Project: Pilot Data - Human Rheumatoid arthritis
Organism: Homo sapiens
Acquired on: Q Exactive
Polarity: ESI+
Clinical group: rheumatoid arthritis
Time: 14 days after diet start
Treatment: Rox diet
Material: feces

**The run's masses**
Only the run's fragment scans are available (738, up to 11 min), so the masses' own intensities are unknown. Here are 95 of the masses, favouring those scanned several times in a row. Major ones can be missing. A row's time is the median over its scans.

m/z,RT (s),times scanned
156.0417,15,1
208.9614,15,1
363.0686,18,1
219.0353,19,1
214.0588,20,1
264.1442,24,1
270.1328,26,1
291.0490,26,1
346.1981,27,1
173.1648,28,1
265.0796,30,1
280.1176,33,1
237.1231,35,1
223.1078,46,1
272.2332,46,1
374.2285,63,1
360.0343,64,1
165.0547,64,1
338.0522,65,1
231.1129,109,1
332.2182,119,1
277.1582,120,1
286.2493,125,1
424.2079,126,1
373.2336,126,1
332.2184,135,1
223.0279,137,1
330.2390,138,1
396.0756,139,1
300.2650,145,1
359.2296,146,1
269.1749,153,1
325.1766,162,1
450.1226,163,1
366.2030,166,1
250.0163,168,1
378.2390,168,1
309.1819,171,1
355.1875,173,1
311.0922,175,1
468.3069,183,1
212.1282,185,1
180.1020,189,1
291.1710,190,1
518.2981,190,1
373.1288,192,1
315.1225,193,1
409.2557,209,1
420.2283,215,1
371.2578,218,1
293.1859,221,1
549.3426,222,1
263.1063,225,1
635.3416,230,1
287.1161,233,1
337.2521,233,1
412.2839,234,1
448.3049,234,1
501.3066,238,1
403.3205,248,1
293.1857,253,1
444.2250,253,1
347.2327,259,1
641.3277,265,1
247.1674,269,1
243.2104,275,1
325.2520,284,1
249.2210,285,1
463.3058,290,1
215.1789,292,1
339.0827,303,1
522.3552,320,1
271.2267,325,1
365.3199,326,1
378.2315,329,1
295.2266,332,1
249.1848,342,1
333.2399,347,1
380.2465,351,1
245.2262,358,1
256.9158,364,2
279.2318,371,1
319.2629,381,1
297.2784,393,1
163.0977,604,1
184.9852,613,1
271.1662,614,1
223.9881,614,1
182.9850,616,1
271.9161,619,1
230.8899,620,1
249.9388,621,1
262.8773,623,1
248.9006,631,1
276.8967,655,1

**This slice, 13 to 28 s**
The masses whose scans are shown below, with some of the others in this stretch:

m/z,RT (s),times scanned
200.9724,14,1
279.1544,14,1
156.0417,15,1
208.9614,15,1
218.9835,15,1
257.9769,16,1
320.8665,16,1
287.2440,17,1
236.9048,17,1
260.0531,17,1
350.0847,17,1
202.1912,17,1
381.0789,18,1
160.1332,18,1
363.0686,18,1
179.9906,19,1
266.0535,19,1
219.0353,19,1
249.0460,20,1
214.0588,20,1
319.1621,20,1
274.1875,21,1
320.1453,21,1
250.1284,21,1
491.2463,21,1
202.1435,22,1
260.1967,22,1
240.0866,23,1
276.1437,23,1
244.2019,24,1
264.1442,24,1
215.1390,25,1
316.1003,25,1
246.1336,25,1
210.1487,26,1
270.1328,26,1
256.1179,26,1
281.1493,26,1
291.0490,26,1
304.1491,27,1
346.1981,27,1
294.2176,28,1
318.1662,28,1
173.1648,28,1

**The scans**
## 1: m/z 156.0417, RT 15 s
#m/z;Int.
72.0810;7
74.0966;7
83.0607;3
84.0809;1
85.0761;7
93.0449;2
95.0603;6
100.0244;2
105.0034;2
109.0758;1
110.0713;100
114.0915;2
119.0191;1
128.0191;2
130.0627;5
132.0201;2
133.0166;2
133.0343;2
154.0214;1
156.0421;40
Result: By mass alone: 72.0810 C4H10N+.

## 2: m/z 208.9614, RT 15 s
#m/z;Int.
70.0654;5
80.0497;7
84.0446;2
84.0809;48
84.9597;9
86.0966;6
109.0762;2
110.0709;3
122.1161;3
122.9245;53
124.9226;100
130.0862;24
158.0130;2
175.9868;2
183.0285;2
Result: Not annotated.

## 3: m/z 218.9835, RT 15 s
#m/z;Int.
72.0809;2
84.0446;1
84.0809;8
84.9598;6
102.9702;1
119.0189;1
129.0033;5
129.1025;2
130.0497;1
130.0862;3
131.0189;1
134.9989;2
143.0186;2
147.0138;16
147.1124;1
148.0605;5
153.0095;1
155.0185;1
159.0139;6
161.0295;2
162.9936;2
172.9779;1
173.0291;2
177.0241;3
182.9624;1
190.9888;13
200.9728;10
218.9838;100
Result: Ion formula probably C7H4N2NaO3S+. This spectrum alone may not be enough to confirm it.

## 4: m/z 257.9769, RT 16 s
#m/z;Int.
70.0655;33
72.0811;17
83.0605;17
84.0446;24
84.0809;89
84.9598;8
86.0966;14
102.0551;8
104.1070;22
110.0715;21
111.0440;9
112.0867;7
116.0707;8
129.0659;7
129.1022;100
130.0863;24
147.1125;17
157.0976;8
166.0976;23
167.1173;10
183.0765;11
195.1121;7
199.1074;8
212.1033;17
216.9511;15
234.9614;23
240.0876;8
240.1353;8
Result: Unknown.

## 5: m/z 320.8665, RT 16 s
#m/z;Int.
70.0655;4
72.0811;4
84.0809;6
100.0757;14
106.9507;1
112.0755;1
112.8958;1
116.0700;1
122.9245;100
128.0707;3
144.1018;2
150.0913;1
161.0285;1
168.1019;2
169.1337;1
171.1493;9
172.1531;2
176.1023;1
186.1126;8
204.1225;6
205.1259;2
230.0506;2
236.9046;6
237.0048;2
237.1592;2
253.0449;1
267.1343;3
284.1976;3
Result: By mass alone: 100.0757 C5H10NO+, 84.0809 C5H10N+.

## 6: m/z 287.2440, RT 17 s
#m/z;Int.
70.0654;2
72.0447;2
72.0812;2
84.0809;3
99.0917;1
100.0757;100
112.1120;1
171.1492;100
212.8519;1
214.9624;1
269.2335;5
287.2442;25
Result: [M+H]+ of C14H30N4O2, probably N1,N12-Diacetylspermine, CC(=O)NCCCNCCCCNCCCNC(C)=O.
Structure candidates for C14H30N4O2 [M+H]+, most likely first: 0.73 N1,N12-Diacetylspermine, CC(=O)NCCCNCCCCNCCCNC(C)=O; 0.27 something else
Peaks: 287.2442 = C14H31N4O2+ (precursor); 269.2335 = C14H29N4O+ loss of H2O; 171.1492 = C9H19N2O+ (*CCCCNCCCNC(C)=O); 100.0757 = C5H10NO+ (*CCCNC(C)=O)

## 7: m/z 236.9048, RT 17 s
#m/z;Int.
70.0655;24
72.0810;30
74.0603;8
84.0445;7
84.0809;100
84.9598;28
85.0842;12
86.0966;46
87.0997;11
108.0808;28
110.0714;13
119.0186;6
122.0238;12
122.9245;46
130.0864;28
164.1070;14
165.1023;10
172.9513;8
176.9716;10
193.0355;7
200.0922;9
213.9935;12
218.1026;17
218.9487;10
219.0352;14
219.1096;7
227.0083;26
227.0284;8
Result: Unknown.

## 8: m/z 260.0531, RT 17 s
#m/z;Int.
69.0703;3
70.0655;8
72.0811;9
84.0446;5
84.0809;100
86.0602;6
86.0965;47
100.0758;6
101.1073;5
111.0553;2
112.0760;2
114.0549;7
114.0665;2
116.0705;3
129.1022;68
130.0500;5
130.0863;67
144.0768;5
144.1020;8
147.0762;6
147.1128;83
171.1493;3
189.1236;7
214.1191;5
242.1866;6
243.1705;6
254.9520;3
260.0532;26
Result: Ion formula probably C6H15NO8P+. This spectrum alone may not be enough to confirm it.
Structure candidates for C6H14NO8P [M+H]+, most likely first: 0.39 glycero-3-phosphoserine, NC(COP(=O)(O)OCC(O)CO)C(=O)O; 0.61 something else
Peaks: 260.0532 = C6H15NO8P+ (precursor); 130.0863 = C6H12NO2+; 130.0500 = C5H8NO3+; 114.0549 = C5H8NO2+; 100.0758 = C5H10NO+; 86.0965 = C5H12N+; 86.0602 = C4H8NO+; 84.0809 = C5H10N+; 84.0446 = C4H6NO+; 72.0811 = C4H10N+; 70.0655 = C4H8N+

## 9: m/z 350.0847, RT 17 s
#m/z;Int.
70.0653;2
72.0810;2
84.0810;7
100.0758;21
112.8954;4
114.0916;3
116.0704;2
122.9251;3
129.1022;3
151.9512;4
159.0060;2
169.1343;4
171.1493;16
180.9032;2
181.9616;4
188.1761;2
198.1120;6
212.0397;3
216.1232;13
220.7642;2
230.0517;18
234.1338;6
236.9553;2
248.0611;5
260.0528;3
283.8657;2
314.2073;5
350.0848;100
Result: C11H21KNO9+; most likely C11H21NO9 as [M+K]+. No structure assigned. Another ion of the same compound would help confirm this.
Peaks: 350.0848 = C11H21KNO9+ (precursor); 260.0528 = C8H15KNO6+ loss of C3H6O3; 230.0517 = C5H12NO9+; 216.1232 = C10H18NO4+; 212.0397 = C5H10NO8+; 198.1120 = C10H16NO3+; 181.9616 = C5H3KO5+•; 159.0060 = C4H8KO4+; 151.9512 = C4HKO4+•; 116.0704 = C5H10NO2+; 114.0916 = C6H12NO+; 100.0758 = C5H10NO+; 84.0810 = C5H10N+; 72.0810 = C4H10N+; 70.0653 = C4H8N+

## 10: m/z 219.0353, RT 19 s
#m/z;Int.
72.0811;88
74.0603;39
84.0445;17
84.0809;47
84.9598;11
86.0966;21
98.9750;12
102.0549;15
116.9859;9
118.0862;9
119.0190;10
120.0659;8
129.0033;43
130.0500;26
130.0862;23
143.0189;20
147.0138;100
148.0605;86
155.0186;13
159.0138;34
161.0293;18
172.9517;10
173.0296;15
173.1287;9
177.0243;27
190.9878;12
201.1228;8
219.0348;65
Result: Losses from the precursor: C2H2O to 177.0243, CH2O2 to 173.0296, C2H4O2 to 159.0138, CH2O2 + H2O to 155.0186. By mass alone: 148.0605 C5H10NO4+.

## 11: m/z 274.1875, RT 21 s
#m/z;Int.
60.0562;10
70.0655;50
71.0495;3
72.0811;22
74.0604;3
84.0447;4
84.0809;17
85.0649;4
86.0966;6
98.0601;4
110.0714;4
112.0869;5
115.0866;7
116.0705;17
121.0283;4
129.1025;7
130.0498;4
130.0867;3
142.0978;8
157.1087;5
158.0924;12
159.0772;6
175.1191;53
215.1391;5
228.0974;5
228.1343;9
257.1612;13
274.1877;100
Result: C11H24N5O3+; most likely C11H23N5O3 as [M+H]+. No structure assigned.
Structure candidates for C11H23N5O3 [M+H]+, most likely first: 0.06 Arg-Val, CC(C)C(NC(=O)C(N)CCCNC(=N)N)C(=O)O; 0.04 Valylarginine, CC(C)C(N)C(=O)NC(CCCNC(=N)N)C(=O)O; 0.90 something else
Peaks: 274.1877 = C11H24N5O3+ (precursor); 257.1612 = C11H21N4O3+ loss of NH3; 228.1343 = C10H18N3O3+ loss of CH6N2; 215.1391 = C10H19N2O3+ loss of CH5N3; 175.1191 = C6H15N4O2+ loss of C5H9NO; 159.0772 = C6H11N2O3+; 158.0924 = C6H12N3O2+; 157.1087 = C6H13N4O+; 142.0978 = C6H12N3O+; 130.0867 = C6H12NO2+; 130.0498 = C5H8NO3+; 129.1025 = C6H13N2O+; 121.0283 = C7H5O2+; 116.0705 = C5H10NO2+; 115.0866 = C5H11N2O+; 112.0869 = C5H10N3+; 110.0714 = C5H8N3+; 98.0601 = C5H8NO+; 86.0966 = C5H12N+; 85.0649 = C5H9O+; 84.0809 = C5H10N+; 84.0447 = C4H6NO+; 74.0604 = C3H8NO+; 72.0811 = C4H10N+; 71.0495 = C4H7O+; 70.0655 = C4H8N+

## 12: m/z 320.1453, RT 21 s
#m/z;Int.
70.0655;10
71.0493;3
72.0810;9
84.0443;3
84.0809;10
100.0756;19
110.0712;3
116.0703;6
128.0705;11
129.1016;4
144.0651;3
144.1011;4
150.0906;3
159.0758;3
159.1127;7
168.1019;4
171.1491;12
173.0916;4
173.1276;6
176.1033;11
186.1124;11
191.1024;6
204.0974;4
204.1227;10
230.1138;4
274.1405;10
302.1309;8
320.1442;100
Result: Ion formula probably C12H22N3O7+.
Peaks: 320.1442 = C12H22N3O7+ (precursor); 274.1405 = C11H20N3O5+ loss of CH2O2; 230.1138 = C9H16N3O4+ loss of C3H6O3; 204.1227 = C9H18NO4+; 204.0974 = C7H14N3O4+; 191.1024 = C7H15N2O4+; 186.1124 = C9H16NO3+; 176.1033 = C6H14N3O3+; 173.1276 = C8H17N2O2+; 173.0916 = C7H13N2O3+; 171.1491 = C9H19N2O+; 168.1019 = C9H14NO2+; 159.1127 = C7H15N2O2+; 159.0758 = C6H11N2O3+; 150.0906 = C9H12NO+; 144.1011 = C7H14NO2+; 144.0651 = C6H10NO3+; 129.1016 = C6H13N2O+; 128.0705 = C6H10NO2+; 116.0703 = C5H10NO2+; 110.0712 = C5H8N3+; 100.0756 = C5H10NO+; 84.0809 = C5H10N+; 84.0443 = C4H6NO+; 72.0810 = C4H10N+; 71.0493 = C4H7O+; 70.0655 = C4H8N+

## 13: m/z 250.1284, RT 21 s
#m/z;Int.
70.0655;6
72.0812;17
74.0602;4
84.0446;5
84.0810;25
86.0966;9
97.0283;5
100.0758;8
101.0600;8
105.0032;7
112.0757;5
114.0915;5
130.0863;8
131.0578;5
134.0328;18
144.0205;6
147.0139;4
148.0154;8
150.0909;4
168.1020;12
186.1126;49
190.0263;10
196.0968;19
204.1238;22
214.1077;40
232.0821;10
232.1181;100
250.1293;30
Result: C10H20NO6+; most likely C10H19NO6 as [M+H]+. No structure assigned.
Structure candidates for C10H19NO6 [M+H]+, most likely first: 0.14 CC(C)C(NCC1(O)OCC(O)C1O)C(=O)O (in silico); 0.13 CC(C)C(NCC(=O)C(O)C(O)CO)C(=O)O; 0.04 O=C(O)CCCCNCC1(O)OCC(O)C1O; 0.69 something else
Peaks: 250.1293 = C10H20NO6+ (precursor); 232.1181 = C10H18NO5+ loss of H2O; 214.1077 = C10H16NO4+ loss of 2 H2O; 204.1238 = C9H18NO4+ loss of CH2O2; 196.0968 = C10H14NO3+ loss of 3 H2O; 186.1126 = C9H16NO3+ loss of CH2O2 + H2O; 168.1020 = C9H14NO2+; 150.0909 = C9H12NO+; 130.0863 = C6H12NO2+; 114.0915 = C6H12NO+; 112.0757 = C6H10NO+; 101.0600 = C5H9O2+; 100.0758 = C5H10NO+; 97.0283 = C5H5O2+; 86.0966 = C5H12N+; 84.0810 = C5H10N+; 84.0446 = C4H6NO+; 74.0602 = C3H8NO+; 72.0812 = C4H10N+; 70.0655 = C4H8N+

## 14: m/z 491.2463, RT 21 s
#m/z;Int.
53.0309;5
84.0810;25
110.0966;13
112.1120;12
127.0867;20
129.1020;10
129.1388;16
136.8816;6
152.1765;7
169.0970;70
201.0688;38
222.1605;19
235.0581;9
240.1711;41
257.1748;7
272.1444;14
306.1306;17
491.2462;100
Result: By mass alone: 169.0970 C8H13N2O2+, 129.1388 C7H17N2+, 129.1020 C6H13N2O+, 127.0867 C6H11N2O+, 112.1120 C7H14N+, 110.0966 C7H12N+, 84.0810 C5H10N+. Possible markers: 84.0810 (lysine or pipecolate immonium).

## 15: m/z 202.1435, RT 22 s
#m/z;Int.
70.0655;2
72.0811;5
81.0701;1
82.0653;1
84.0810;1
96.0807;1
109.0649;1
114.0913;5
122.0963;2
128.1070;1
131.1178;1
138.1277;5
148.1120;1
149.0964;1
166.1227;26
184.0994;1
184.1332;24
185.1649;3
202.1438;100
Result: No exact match. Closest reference: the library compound, CC(O)CNCCCCCC(=O)O ([M+H]+ 190.1438), shifted by +12.0000 (+C). Formula C10H19NO3, [M+H]+. Treat the relationship as a lead only.
Peaks: 202.1438 = C10H20NO3+ (precursor); 184.1332 = C10H18NO2+ loss of H2O; 166.1227 = C10H16NO+ loss of 2 H2O; 148.1120 = C10H14N+ loss of 3 H2O; 138.1277 = C9H16N+ loss of CH2O2 + H2O; 109.0649 = C7H9O+; 96.0807 = C6H10N+; 84.0810 = C5H10N+; 81.0701 = C6H9+; 70.0655 = C4H8N+

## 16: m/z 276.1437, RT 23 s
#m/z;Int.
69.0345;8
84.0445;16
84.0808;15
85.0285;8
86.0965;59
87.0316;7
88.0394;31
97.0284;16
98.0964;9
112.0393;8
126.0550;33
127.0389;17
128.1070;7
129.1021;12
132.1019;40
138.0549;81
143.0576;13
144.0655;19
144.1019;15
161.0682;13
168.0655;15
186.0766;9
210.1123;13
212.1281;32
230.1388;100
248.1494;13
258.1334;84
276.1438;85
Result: Ion formula C12H22NO6+; adduct and structure open.
Peaks: 276.1438 = C12H22NO6+ (precursor); 258.1334 = C12H20NO5+ loss of H2O; 248.1494 = C11H22NO5+ loss of CO; 230.1388 = C11H20NO4+ loss of CH2O2; 212.1281 = C11H18NO3+ loss of CH2O2 + H2O; 210.1123 = C11H16NO3+; 186.0766 = C8H12NO4+ loss of C4H10O2; 144.1019 = C7H14NO2+; 144.0655 = C6H10NO3+; 138.0549 = C7H8NO2+; 132.1019 = C6H14NO2+; 128.1070 = C7H14NO+; 127.0389 = C6H7O3+; 126.0550 = C6H8NO2+; 112.0393 = C5H6NO2+; 98.0964 = C6H12N+; 97.0284 = C5H5O2+; 88.0394 = C3H6NO2+; 86.0965 = C5H12N+; 85.0285 = C4H5O2+; 84.0808 = C5H10N+; 84.0445 = C4H6NO+

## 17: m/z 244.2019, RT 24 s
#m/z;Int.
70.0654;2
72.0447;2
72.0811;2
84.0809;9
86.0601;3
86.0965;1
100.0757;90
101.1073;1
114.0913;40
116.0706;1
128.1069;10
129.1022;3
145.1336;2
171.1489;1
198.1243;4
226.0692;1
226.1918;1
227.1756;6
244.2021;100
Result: C12H26N3O2+; most likely C12H25N3O2 as [M+H]+. No structure assigned. Likely class: Carboxylic acids and derivatives.
Structure candidates for C12H25N3O2 [M+H]+, most likely first: 0.17 CCC(=O)NCCCCNCCCNC(C)=O (in silico); 0.04 CCC(=O)NCCCNCCCCNC(C)=O (in silico); 0.79 something else
Peaks: 244.2021 = C12H26N3O2+ (precursor); 227.1756 = C12H23N2O2+ loss of NH3; 128.1069 = C7H14NO+; 114.0913 = C6H12NO+; 100.0757 = C5H10NO+; 84.0809 = C5H10N+

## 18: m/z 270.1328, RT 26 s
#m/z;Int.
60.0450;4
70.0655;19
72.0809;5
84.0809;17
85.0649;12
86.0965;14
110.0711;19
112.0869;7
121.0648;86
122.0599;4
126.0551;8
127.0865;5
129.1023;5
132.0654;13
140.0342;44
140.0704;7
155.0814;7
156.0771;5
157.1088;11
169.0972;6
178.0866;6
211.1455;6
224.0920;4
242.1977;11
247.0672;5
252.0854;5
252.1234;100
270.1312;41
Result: Ion formula probably C13H20NO5+. Another ion of the same compound would help confirm this.
Peaks: 270.1312 = C13H20NO5+ (precursor); 252.1234 = C13H18NO4+ loss of H2O; 224.0920 = C11H14NO4+ loss of C2H6O; 178.0866 = C10H12NO2+ loss of C3H8O3; 140.0704 = C7H10NO2+; 140.0342 = C6H6NO3+; 132.0654 = C5H10NO3+; 126.0551 = C6H8NO2+; 122.0599 = C7H8NO+; 121.0648 = C8H9O+; 86.0965 = C5H12N+; 85.0649 = C5H9O+; 84.0809 = C5H10N+; 72.0809 = C4H10N+; 70.0655 = C4H8N+; 60.0450 = C2H6NO+

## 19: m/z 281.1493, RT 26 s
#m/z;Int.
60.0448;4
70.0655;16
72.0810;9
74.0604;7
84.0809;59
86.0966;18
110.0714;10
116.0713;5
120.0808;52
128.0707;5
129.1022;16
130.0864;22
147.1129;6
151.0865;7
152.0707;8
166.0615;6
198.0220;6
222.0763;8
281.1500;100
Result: Ion formula C14H21N2O4+; adduct and structure open. Likely class: Carboxylic acids and derivatives.
Peaks: 281.1500 = C14H21N2O4+ (precursor); 222.0763 = C11H12NO4+ loss of C3H9N; 166.0615 = C9H10O3+•; 152.0707 = C8H10NO2+; 151.0865 = C8H11N2O+; 147.1129 = C6H15N2O2+; 130.0864 = C6H12NO2+; 129.1022 = C6H13N2O+; 128.0707 = C6H10NO2+; 120.0808 = C8H10N+; 116.0713 = C5H10NO2+; 86.0966 = C5H12N+; 84.0809 = C5H10N+; 74.0604 = C3H8NO+; 72.0810 = C4H10N+; 70.0655 = C4H8N+; 60.0448 = C2H6NO+

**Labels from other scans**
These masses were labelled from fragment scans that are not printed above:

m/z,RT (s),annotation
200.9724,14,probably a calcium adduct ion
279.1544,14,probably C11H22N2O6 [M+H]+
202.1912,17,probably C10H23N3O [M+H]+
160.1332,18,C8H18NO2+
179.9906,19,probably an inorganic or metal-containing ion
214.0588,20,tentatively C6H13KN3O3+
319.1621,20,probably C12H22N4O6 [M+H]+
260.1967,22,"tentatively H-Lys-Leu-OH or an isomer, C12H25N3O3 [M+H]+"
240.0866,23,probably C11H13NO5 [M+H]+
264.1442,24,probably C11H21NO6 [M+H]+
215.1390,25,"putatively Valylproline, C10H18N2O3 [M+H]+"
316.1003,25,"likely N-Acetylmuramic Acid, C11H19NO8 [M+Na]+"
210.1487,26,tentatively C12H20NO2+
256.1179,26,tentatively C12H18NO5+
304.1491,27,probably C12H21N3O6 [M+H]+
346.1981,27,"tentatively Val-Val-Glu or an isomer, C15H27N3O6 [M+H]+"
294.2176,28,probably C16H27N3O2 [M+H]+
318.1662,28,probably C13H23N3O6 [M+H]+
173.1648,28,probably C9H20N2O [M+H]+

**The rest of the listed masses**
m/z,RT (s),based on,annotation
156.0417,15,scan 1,unknown
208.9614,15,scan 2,unknown
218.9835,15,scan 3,tentatively C7H4N2NaO3S+
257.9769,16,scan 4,unknown
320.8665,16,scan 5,unknown
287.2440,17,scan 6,"likely N1,N12-Diacetylspermine, C14H30N4O2 [M+H]+"
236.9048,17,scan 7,unknown
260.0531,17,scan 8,tentatively C6H15NO8P+
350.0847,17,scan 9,probably C11H21NO9 [M+K]+
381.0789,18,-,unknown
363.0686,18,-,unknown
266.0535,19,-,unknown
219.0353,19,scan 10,unknown
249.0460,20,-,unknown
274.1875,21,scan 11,probably C11H23N5O3 [M+H]+
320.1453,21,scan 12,tentatively C12H22N3O7+
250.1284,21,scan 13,probably C10H19NO6 [M+H]+
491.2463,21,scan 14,unknown
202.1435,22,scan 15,probably C10H19NO3 [M+H]+
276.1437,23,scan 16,C12H22NO6+
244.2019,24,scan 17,probably C12H25N3O2 [M+H]+
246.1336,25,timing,probably [M+H-H2O]+ of the molecule that gives 264.1442 (C11H21NO6)
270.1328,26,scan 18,tentatively C13H20NO5+
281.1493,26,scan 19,C14H21N2O4+
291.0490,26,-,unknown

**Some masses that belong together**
- At 24 s, 2 masses probably come from one molecule, C11H21NO6: 264.1442 [M+H]+ and 246.1336 [M+H-H2O]+.